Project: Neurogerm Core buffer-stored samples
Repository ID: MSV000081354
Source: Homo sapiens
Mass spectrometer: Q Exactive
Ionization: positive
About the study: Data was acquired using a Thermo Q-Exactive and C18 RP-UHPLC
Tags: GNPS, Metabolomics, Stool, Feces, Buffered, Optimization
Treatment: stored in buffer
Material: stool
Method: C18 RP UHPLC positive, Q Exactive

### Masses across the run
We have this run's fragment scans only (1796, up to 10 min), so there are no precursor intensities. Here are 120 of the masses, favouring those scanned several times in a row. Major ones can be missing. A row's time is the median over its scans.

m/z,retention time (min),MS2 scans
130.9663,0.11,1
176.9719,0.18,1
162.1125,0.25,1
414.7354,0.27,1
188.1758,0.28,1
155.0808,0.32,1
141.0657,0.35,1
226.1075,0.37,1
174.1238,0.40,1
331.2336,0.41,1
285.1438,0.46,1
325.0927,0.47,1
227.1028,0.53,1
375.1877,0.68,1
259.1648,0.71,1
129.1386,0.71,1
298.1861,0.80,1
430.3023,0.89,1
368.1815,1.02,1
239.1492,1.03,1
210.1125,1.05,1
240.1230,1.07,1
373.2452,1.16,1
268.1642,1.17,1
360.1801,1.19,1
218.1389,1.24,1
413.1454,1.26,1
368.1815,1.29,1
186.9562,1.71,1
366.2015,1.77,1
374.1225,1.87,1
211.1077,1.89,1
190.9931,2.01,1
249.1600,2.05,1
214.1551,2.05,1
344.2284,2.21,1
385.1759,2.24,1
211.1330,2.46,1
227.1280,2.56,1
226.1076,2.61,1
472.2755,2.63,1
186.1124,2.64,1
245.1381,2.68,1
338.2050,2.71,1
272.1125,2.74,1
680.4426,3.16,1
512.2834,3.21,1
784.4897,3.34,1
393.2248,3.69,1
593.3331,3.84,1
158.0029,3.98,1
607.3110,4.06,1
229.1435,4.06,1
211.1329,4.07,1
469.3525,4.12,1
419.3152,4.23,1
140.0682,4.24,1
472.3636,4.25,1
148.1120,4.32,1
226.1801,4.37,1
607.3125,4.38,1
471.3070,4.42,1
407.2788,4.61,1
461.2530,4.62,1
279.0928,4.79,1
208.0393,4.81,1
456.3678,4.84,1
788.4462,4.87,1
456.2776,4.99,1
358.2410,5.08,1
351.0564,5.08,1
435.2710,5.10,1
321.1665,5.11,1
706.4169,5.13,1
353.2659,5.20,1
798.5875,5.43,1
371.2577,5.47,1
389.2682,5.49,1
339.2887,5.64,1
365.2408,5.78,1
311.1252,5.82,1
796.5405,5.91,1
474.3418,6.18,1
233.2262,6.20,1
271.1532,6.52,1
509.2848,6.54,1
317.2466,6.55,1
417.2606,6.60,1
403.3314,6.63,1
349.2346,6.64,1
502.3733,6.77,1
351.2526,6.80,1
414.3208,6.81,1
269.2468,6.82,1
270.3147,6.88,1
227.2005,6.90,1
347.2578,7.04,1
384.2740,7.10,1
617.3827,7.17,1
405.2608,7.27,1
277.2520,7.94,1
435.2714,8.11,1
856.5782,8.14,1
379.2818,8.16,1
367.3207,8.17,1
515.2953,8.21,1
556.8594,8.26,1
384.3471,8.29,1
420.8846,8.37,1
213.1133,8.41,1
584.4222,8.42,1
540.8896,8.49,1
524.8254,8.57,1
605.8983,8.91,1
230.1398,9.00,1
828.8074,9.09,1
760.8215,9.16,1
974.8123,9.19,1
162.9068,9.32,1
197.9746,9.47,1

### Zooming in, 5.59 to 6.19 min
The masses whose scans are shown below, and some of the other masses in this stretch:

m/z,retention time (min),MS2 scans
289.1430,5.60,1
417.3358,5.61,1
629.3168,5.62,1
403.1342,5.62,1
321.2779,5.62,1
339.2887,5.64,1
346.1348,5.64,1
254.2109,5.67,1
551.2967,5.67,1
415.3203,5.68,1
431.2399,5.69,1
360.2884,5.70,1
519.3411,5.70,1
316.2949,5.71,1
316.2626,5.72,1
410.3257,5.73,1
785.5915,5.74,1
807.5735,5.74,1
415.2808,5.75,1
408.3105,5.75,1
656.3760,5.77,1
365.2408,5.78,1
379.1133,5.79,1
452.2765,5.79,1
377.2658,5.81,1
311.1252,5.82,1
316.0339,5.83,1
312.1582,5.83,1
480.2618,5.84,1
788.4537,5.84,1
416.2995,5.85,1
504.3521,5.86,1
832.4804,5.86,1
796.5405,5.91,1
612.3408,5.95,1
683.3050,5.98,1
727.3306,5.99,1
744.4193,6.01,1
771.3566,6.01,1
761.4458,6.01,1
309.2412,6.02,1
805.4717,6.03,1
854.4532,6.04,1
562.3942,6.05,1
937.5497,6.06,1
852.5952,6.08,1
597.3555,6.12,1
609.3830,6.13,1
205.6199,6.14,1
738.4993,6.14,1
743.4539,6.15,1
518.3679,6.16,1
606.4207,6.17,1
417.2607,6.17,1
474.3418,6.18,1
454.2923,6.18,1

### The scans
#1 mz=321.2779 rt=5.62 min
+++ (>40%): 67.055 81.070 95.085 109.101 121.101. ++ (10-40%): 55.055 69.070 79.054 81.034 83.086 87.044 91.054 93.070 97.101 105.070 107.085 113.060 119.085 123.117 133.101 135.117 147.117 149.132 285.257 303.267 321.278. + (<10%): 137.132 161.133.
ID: The ion is C21H37O2+. (p = 1.00).
Assigned peaks:
- 55.055: C4H7+
- 67.055: C5H7+
- 69.070: C5H9+
- 79.054: C6H7+
- 81.034: C5H5O+
- 81.070: C6H9+
- 83.086: C6H11+
- 87.044: C4H7O2+
- 91.054: C7H7+
- 93.070: C7H9+
- 95.085: C7H11+
- 97.101: C7H13+
- 105.070: C8H9+
- 107.085: C8H11+
- 109.101: C8H13+
- 113.060: C6H9O2+
- 119.085: C9H11+
- 121.101: C9H13+
- 123.117: C9H15+ (loss of C12H22O2)
- 133.101: C10H13+ (loss of C11H24O2)
- 135.117: C10H15+ (loss of C11H22O2)
- 137.132: C10H17+ (loss of C11H20O2)
- 147.117: C11H15+ (loss of C10H22O2)
- 149.132: C11H17+ (loss of C10H20O2)
- 161.133: C12H17+ (loss of C9H20O2)
- 285.257: C21H33+ (loss of 2 H2O)
- 303.267: C21H35O+ (loss of H2O)
- 321.278: C21H37O2+ precursor

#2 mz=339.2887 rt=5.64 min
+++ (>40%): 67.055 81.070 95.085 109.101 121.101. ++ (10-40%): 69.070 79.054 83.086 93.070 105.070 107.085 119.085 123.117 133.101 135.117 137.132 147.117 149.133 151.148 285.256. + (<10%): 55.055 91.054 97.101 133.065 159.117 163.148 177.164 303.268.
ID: The ion is C21H39O3+. (p = 1.00).
Assigned peaks:
- 55.055: C4H7+
- 67.055: C5H7+
- 69.070: C5H9+
- 79.054: C6H7+
- 81.070: C6H9+
- 83.086: C6H11+
- 91.054: C7H7+
- 93.070: C7H9+
- 95.085: C7H11+
- 97.101: C7H13+
- 105.070: C8H9+
- 107.085: C8H11+
- 109.101: C8H13+
- 119.085: C9H11+
- 121.101: C9H13+
- 123.117: C9H15+
- 133.065: C9H9O+
- 133.101: C10H13+
- 135.117: C10H15+
- 137.132: C10H17+
- 147.117: C11H15+
- 149.133: C11H17+ (loss of C10H22O3)
- 151.148: C11H19+ (loss of C10H20O3)
- 159.117: C12H15+
- 163.148: C12H19+ (loss of C9H20O3)
- 177.164: C13H21+ (loss of C8H18O3)
- 285.256: C21H33+ (loss of 3 H2O)
- 303.268: C21H35O+ (loss of 2 H2O)

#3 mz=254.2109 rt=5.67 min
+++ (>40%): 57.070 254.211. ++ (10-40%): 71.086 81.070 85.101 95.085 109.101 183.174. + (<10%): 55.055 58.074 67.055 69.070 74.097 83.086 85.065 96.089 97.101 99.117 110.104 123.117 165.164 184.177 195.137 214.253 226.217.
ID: The ion is C15H28NO2+. (p = 1.00).
Assigned peaks:
- 55.055: C4H7+ (loss of C11H21NO2)
- 57.070: C4H9+ (loss of C11H19NO2)
- 67.055: C5H7+ (loss of C10H21NO2)
- 69.070: C5H9+ (loss of C10H19NO2)
- 71.086: C5H11+ (loss of C10H17NO2)
- 81.070: C6H9+ (loss of C9H19NO2)
- 83.086: C6H11+ (loss of C9H17NO2)
- 85.101: C6H13+ (loss of C9H15NO2)
- 95.085: C7H11+ (loss of C8H17NO2)
- 97.101: C7H13+ (loss of C8H15NO2)
- 109.101: C8H13+ (loss of C7H15NO2)
- 123.117: C9H15+ (loss of C6H13NO2)
- 165.164: C12H21+ (loss of C3H7NO2)
- 183.174: C12H23O+ (loss of C3H5NO)
- 195.137: C12H19O2+ (loss of C3H9N)
- 254.211: C15H28NO2+ precursor

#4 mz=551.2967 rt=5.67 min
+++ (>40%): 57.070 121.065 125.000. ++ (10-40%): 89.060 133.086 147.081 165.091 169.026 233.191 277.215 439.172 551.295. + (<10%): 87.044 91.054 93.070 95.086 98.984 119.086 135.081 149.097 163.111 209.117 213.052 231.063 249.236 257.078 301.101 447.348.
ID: Ion C26H48O10P+, likely [M+H]+ of C26H47O10P; structure open. (p = 0.94).
Structure candidates for C26H47O10P [M+H]+, most likely first:
- CC(C)(C)CC(C)(C)c1ccc(OCCOCCOCCOCCOCCOCCOP(=O)(O)O)cc1 (in silico) 0.15
- other 0.85
Assigned peaks:
- 57.070: C4H9+
- 89.060: C4H9O2+
- 93.070: C7H9+
- 121.065: C8H9O+
- 125.000: C2H6O4P+
- 133.086: C6H13O3+
- 147.081: C10H11O+
- 165.091: C10H13O2+
- 169.026: C4H10O5P+
- 209.117: C12H17O3+
- 213.052: C6H14O6P+
- 233.191: C16H25O+
- 277.215: C18H29O2+
- 439.172: C18H32O10P+ (loss of C8H16)
- 551.295: C26H48O10P+ precursor

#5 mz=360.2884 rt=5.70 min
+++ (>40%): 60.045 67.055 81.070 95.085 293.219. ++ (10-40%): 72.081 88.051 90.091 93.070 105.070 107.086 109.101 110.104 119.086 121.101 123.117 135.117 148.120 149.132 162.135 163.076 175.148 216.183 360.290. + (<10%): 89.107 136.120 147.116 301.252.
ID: Fragments with one fitting formula: 149.132 C11H17+, 147.116 C11H15+, 135.117 C10H15+, 123.117 C9H15+, 121.101 C9H13+, 119.086 C9H11+, 109.101 C8H13+, 107.086 C8H11+, 105.070 C8H9+, 95.085 C7H11+, 93.070 C7H9+, 90.091 C4H12NO+, 89.107 C4H13N2+, 81.070 C6H9+, 72.081 C4H10N+, 67.055 C5H7+, 60.045 C2H6NO+.

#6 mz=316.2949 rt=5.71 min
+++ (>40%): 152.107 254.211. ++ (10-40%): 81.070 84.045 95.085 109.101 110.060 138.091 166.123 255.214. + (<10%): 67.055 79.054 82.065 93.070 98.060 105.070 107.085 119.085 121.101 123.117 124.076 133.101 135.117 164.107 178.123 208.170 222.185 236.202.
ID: Fragments with one fitting formula: 109.101 C8H13+, 107.085 C8H11+, 95.085 C7H11+, 93.070 C7H9+, 84.045 C4H6NO+, 81.070 C6H9+, 67.055 C5H7+. Possible markers: 84.045 (glutamate or glutamine fragment). Tentative formulas, best first: C17H38N3O2+ 0.10.

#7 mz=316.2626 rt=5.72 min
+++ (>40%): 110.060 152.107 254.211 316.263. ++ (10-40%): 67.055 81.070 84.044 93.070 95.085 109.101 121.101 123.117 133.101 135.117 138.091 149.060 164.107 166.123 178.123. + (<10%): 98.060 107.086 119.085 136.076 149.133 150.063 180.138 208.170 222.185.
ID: Best ion formula, uncertain: C21H34NO+. (p = 0.59).
Structure candidates for C21H33NO [M+H]+, most likely first:
- CC1(C)CCCC2(C)C1CCC1(C)C3CC(=O)NCC3=CCC12 0.18
- CCC1CCC2C3C(C)CC4NC(=O)C=CC4(C)C3CCC12C 0.10
- CC(C)C1CCC2C3CCC4NC(=O)C=CC4(C)C3CCC12C 0.04
- CCC1CCC2C3CCC4N(C)C(=O)C=CC4(C)C3CCC12C 0.03
- other 0.65
Assigned peaks:
- 67.055: C5H7+
- 81.070: C6H9+
- 84.044: C4H6NO+
- 93.070: C7H9+
- 95.085: C7H11+
- 98.060: C5H8NO+
- 107.086: C8H11+
- 109.101: C8H13+
- 110.060: C6H8NO+
- 119.085: C9H11+ (loss of C12H23NO)
- 121.101: C9H13+ (loss of C12H21NO)
- 123.117: C9H15+ (loss of C12H19NO)
- 133.101: C10H13+ (loss of C11H21NO)
- 135.117: C10H15+ (loss of C11H19NO)
- 136.076: C8H10NO+ (loss of C13H24)
- 138.091: C8H12NO+ (loss of C13H22)
- 149.133: C11H17+ (loss of C10H17NO)
- 152.107: C9H14NO+ (loss of C12H20)
- 164.107: C10H14NO+ (loss of C11H20)
- 166.123: C10H16NO+ (loss of C11H18)
- 178.123: C11H16NO+ (loss of C10H18)
- 180.138: C11H18NO+ (loss of C10H16)
- 208.170: C13H22NO+ (loss of C8H12)
- 222.185: C14H24NO+ (loss of C7H10)
- 316.263: C21H34NO+ precursor

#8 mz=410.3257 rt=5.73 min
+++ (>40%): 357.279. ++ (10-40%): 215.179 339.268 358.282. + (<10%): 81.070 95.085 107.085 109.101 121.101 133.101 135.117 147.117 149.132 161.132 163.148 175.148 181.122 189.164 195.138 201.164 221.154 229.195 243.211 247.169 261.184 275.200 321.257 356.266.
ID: Deoxycholic acid, C24H40O4, [M+NH4]+, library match (level 2). SMILES CC(CCC(=O)O)C1CCC2C3CCC4CC(O)CCC4(C)C3CC(O)C12C The isomer ChenoDeoxyCholic acid (CC(CCC(=O)O)C1CCC2C3C(O)CC4CC(O)CCC4(C)C3CCC12C) fits about as well.
Assigned peaks:
- 81.070: C6H9+
- 95.085: C7H11+
- 107.085: C8H11+
- 109.101: C8H13+
- 121.101: C9H13+
- 133.101: C10H13+
- 135.117: C10H15+
- 147.117: C11H15+
- 149.132: C11H17+
- 161.132: C12H17+
- 163.148: C12H19+
- 175.148: C13H19+
- 181.122: C11H17O2+
- 189.164: C14H21+
- 195.138: C12H19O2+
- 201.164: C15H21+
- 215.179: C16H23+
- 221.154: C14H21O2+ (loss of C10H23NO2)
- 321.257: C24H33+
- 339.268: C24H35O+
- 357.279: C24H37O2+ (loss of 2 H2O + NH3)

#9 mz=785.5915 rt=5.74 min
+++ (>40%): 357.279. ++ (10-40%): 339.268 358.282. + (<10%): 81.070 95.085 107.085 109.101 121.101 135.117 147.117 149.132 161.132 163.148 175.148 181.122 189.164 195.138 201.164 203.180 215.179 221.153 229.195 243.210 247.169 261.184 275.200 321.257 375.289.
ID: Elutes with scan 8, and the two masses fit one molecule, C24H40O4, as [M+NH4]+ there and [2M+H]+ here. The ion is then C48H81O8+.
Assigned peaks:
- 135.117: C10H15+
- 161.132: C12H17+
- 175.148: C13H19+
- 195.138: C12H19O2+
- 215.179: C16H23+
- 221.153: C14H21O2+
- 243.210: C18H27+
- 321.257: C24H33+
- 339.268: C24H35O+
- 357.279: C24H37O2+

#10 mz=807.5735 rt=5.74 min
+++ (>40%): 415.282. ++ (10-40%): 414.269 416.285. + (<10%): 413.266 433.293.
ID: Comes out with scan 8, and together they fit one molecule, C24H40O4, as [M+NH4]+ there and [2M+Na]+ here. That would make the ion C48H80NaO8+.
Assigned peaks:
- 415.282: C24H40NaO4+

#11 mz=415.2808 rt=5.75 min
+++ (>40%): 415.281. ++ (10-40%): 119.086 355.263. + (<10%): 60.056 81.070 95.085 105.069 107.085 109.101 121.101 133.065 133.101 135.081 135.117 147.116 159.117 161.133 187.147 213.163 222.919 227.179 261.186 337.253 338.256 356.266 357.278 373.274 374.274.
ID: Comes out with scan 8, and together they fit one molecule, C24H40O4, as [M+NH4]+ there and [M+Na]+ here. Deoxycholic acid, CC(CCC(=O)O)C1CCC2C3CCC4CC(O)CCC4(C)C3CC(O)C12C or a close isomer (C24H40O4, [M+Na]+). (p = 0.93).
Structure candidates for C24H40O4 [M+Na]+, most likely first:
- Deoxycholic acid, CC(CCC(=O)O)C1CCC2C3CCC4CC(O)CCC4(C)C3CC(O)C12C 0.48
- Isodeoxycholic acid, CC(CCC(=O)O)C1CCC2C3C(O)CC4CCCCC4(C)C3CC(O)C12C 0.14
- CC(CCC(=O)O)C1CCC2C3CCC4CC(O)CCC4(C)C3C(O)CC12C 0.09
- 3alpha,7alpha,12alpha-Trihydroxy-5beta-cholan-24-al, CC(CCC=O)C1CCC2C3C(O)CC4CC(O)CCC4(C)C3CC(O)C12C 0.07
- ChenoDeoxyCholic acid, CC(CCC(=O)O)C1CCC2C3C(O)CC4CC(O)CCC4(C)C3CCC12C 0.04
- other 0.18
Assigned peaks:
- 81.070: C6H9+
- 95.085: C7H11+
- 105.069: C8H9+
- 107.085: C8H11+
- 109.101: C8H13+
- 119.086: C9H11+
- 121.101: C9H13+
- 133.065: C9H9O+
- 133.101: C10H13+
- 135.081: C9H11O+
- 135.117: C10H15+
- 147.116: C11H15+
- 159.117: C12H15+
- 161.133: C12H17+
- 187.147: C14H19+
- 213.163: C16H21+
- 227.179: C17H23+
- 261.186: C17H25O2+ (loss of C7H15NaO2)
- 337.253: C24H33O+
- 373.274: C24H37O3+
- 415.281: C24H40NaO4+ precursor

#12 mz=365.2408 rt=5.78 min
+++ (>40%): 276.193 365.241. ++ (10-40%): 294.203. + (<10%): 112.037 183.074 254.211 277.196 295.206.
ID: Ion C18H34N2NaO4+, likely [M+Na]+ of C18H34N2O4; structure open. (p = 0.96). Class: Carboxylic acids and derivatives.
Structure candidates for C18H34N2O4 [M+Na]+, most likely first:
- CCCCCCCCCCCC(=O)N(C)CC(=O)NC(C)C(=O)O (in silico) 0.16
- other 0.84
Assigned peaks:
- 112.037: C3H7NNaO2+
- 276.193: C15H27NNaO2+ (loss of C3H7NO2)
- 294.203: C15H29NNaO3+ (loss of C3H5NO)
- 365.241: C18H34N2NaO4+ precursor

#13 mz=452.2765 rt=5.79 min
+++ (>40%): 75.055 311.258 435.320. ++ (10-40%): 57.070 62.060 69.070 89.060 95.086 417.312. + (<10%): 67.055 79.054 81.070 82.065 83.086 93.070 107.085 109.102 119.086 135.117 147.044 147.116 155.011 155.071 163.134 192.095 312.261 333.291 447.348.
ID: [M+H]+ of LPE 16:1, C21H42NO7P (rule-based lipid annotation).
Assigned peaks:
- 57.070: C4H9+
- 62.060: C2H8NO+
- 67.055: C5H7+
- 69.070: C5H9+
- 79.054: C6H7+
- 81.070: C6H9+
- 82.065: C5H8N+
- 83.086: C6H11+
- 89.060: C4H9O2+
- 93.070: C7H9+
- 95.086: C7H11+
- 107.085: C8H11+
- 109.102: C8H13+
- 119.086: C9H11+
- 135.117: C10H15+
- 147.044: C9H7O2+
- 147.116: C11H15+
- 155.011: C3H8O5P+
- 155.071: C8H11O3+
- 163.134: C8H19O3+
- 311.258: C19H35O3+ (loss of C2H8NO4P)

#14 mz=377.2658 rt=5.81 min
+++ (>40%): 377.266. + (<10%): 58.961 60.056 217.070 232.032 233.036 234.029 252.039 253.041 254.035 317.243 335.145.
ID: The ion is C21H38NaO4+. This ion alone may not settle the call.

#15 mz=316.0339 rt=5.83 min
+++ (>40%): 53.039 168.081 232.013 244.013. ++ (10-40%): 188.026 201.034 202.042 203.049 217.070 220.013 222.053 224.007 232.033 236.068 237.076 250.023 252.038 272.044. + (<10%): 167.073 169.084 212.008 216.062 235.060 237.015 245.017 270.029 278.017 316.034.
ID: [M+H]+ of Efavirenz (C14H9ClF3NO2); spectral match. O=C1Nc2ccc(Cl)cc2C(C#CC2CC2)(C(F)(F)F)O1 Stereochemistry is not determined.
Assigned peaks:
- 53.039: C4H5+
- 168.081: C12H10N+ (loss of C2ClF3O2)
- 188.026: C11H7ClN+ (loss of C3H3F3O2)
- 202.042: C12H9ClN+ (loss of C2HF3O2)
- 220.013: C9H6ClF3N+ (loss of C5H4O2)
- 222.053: C12H7F3N+ (loss of C2H3ClO2)
- 232.013: C10H6ClF3N+ (loss of C4H4O2)
- 236.068: C13H9F3N+ (loss of CHClO2)
- 237.015: C12H4F3O2+ (loss of C2H6ClN)
- 237.076: C13H10F3N+•
- 244.013: C11H6ClF3N+ (loss of C3H4O2)
- 250.023: C13H7ClF2N+ (loss of CH3FO2)
- 252.038: C13H9ClF2N+ (loss of CHFO2)
- 270.029: C13H8ClF3N+ (loss of CH2O2)
- 272.044: C13H10ClF3N+ (loss of CO2)
- 278.017: C14H7ClF2NO+
- 316.034: C14H10ClF3NO2+ precursor

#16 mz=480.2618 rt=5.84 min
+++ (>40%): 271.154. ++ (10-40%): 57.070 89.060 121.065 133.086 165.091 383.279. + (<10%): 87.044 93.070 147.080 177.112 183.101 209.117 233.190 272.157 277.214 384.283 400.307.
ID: Ion C22H42NO8S+, likely [M+NH4]+ of C22H38O8S; structure open. (p = 0.99). Class: Benzene and substituted derivatives.
Structure candidates for C22H38O8S [M+NH4]+, most likely first:
- CC(C)(C)CC(C)(C)c1ccc(OCCOCCOCCOCCOS(=O)(=O)O)cc1 (in silico) 0.22
- other 0.78
Assigned peaks:
- 57.070: C4H9+
- 89.060: C4H9O2+
- 121.065: C8H9O+
- 133.086: C6H13O3+
- 165.091: C10H13O2+
- 177.112: C8H17O4+
- 209.117: C12H17O3+
- 271.154: C14H23O5+
- 383.279: C22H39O5+ (loss of H3NO3S)

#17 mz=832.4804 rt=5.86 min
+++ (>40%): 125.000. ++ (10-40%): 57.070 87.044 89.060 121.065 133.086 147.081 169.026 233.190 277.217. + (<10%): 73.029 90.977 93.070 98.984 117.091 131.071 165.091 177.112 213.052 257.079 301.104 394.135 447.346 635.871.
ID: Fragments with one fitting formula: 133.086 C6H13O3+, 89.060 C4H9O2+, 87.044 C4H7O2+, 57.070 C4H9+. Possible markers: 133.086 (polyethylene glycol unit), 89.060 (polyethylene glycol unit).

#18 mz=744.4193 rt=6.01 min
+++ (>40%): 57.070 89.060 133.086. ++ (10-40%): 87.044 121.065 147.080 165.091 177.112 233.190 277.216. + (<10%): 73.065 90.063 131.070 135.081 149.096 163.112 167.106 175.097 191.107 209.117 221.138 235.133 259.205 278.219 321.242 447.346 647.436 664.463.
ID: Best ion formula, uncertain: C34H66NO14S+. (p = 0.51).
Structure candidates for C34H62O14S [M+NH4]+, most likely first:
- CC(C)(C)CC(C)(C)c1ccc(OCCOCCOCCOCCOCCOCCOCCOCCOCCOCCOS(=O)(=O)O)cc1 (in silico) 0.17
- other 0.83
Assigned peaks:
- 57.070: C4H9+
- 87.044: C4H7O2+
- 89.060: C4H9O2+
- 121.065: C8H9O+
- 131.070: C6H11O3+
- 133.086: C6H13O3+
- 147.080: C10H11O+
- 149.096: C10H13O+
- 165.091: C10H13O2+
- 177.112: C8H17O4+
- 233.190: C16H25O+
- 277.216: C18H29O2+
- 321.242: C20H33O3+
- 647.436: C34H63O11+ (loss of H3NO3S)
- 664.463: C34H66NO11+ (loss of SO3)

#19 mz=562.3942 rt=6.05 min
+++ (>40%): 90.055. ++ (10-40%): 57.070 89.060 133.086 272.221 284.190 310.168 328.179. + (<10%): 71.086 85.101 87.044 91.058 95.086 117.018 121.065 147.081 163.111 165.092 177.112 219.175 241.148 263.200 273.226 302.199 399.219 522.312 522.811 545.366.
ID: Best ion formula, uncertain: C29H56NO9+. (p = 0.55).
Assigned peaks:
- 57.070: C4H9+
- 89.060: C4H9O2+
- 90.055: C3H8NO2+
- 117.018: C4H5O4+
- 121.065: C8H9O+
- 133.086: C6H13O3+
- 165.092: C10H13O2+
- 177.112: C8H17O4+
- 219.175: C15H23O+
- 263.200: C17H27O2+
- 272.221: C15H30NO3+

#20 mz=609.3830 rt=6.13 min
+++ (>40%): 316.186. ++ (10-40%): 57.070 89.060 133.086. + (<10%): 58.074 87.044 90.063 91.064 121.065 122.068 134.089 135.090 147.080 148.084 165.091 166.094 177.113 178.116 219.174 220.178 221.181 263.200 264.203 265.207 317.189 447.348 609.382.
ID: Fragments with one fitting formula: 89.060 C4H9O2+, 87.044 C4H7O2+, 57.070 C4H9+. Possible markers: 89.060 (polyethylene glycol unit).

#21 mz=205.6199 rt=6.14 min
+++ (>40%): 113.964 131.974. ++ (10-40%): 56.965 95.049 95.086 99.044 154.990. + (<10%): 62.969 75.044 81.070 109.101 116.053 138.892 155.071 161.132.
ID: Unassigned.

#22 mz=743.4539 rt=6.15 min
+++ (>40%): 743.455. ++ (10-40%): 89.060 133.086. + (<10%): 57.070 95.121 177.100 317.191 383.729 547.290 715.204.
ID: Ion C37H68NaO13+, likely [M+Na]+ of C37H68O13; structure open. This ion alone may not settle the call. (p = 0.90).
Assigned peaks:
- 57.070: C4H9+
- 89.060: C4H9O2+
- 133.086: C6H13O3+
- 317.191: C23H25O+
- 743.455: C37H68NaO13+ precursor

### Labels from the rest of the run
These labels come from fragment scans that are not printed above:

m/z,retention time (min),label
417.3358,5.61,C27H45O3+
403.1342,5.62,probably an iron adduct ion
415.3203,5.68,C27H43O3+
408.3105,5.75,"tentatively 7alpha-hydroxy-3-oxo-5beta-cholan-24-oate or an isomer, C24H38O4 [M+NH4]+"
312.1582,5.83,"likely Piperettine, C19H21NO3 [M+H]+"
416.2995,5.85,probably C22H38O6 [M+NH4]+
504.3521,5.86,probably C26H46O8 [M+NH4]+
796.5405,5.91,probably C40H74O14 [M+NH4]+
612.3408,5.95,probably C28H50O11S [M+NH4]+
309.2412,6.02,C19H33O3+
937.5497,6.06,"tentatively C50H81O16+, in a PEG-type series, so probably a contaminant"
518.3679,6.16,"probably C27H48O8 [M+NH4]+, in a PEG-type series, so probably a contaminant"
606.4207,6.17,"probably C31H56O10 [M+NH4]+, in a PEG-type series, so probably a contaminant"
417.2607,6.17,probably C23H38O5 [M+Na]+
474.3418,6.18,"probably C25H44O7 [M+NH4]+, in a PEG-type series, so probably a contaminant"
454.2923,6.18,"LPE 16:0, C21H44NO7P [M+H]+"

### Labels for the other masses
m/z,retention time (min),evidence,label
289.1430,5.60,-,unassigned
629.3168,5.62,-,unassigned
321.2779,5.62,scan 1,C21H37O2+
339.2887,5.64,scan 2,C21H39O3+
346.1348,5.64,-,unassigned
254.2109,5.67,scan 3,C15H28NO2+
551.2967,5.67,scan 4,probably C26H47O10P [M+H]+
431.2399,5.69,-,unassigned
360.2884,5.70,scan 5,unassigned
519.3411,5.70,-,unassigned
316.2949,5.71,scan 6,unassigned
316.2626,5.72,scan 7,tentatively C21H34NO+
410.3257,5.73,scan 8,"putatively Deoxycholic acid or an isomer, C24H40O4 [M+NH4]+"
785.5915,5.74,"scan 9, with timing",probably [2M+H]+ of the molecule that gives 410.3257 (putatively Deoxycholic acid or an isomer)
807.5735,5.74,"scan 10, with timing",probably [2M+Na]+ of the molecule that gives 410.3257 (putatively Deoxycholic acid or an isomer)
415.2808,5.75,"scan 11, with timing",probably [M+Na]+ of the molecule that gives 410.3257 (putatively Deoxycholic acid or an isomer)
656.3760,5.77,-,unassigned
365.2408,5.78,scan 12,probably C18H34N2O4 [M+Na]+
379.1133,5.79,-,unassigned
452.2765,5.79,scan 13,"LPE 16:1, C21H42NO7P [M+H]+"
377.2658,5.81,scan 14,probably C21H38NaO4+
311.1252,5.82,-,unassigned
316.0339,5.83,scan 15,"putatively Efavirenz, C14H9ClF3NO2 [M+H]+"
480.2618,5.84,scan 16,probably C22H38O8S [M+NH4]+
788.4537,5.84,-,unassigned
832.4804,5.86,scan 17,unassigned
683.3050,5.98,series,"probably a PEG-type polymer or detergent, one of a series 44.026 Da apart in neutral mass"
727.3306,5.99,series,"probably a PEG-type polymer or detergent, one of a series 44.026 Da apart in neutral mass"
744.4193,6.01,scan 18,tentatively C34H66NO14S+
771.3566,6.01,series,"probably a PEG-type polymer or detergent, one of a series 44.026 Da apart in neutral mass"
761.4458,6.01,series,"probably a PEG-type polymer or detergent, one of a series 44.026 Da apart in neutral mass"
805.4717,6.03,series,"probably a PEG-type polymer or detergent, one of a series 44.026 Da apart in neutral mass"
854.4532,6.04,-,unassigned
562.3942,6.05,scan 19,"tentatively C29H56NO9+, in a PEG-type series, so probably a contaminant"
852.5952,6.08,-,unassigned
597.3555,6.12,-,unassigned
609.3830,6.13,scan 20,unassigned
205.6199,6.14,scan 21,unassigned
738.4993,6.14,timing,probably [M+NH4]+ of the molecule that gives 743.4539 (C37H68O13)
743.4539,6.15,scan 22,probably C37H68O13 [M+Na]+

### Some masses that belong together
- At 5.73 min, 4 masses probably come from one molecule, putatively Deoxycholic acid or an isomer (C24H40O4): 410.3257 [M+NH4]+, 415.2808 [M+Na]+, 785.5915 [2M+H]+ and 807.5735 [2M+Na]+.
- At 6.15 min, 2 masses probably come from one molecule, C37H68O13: 743.4539 [M+Na]+ and 738.4993 [M+NH4]+.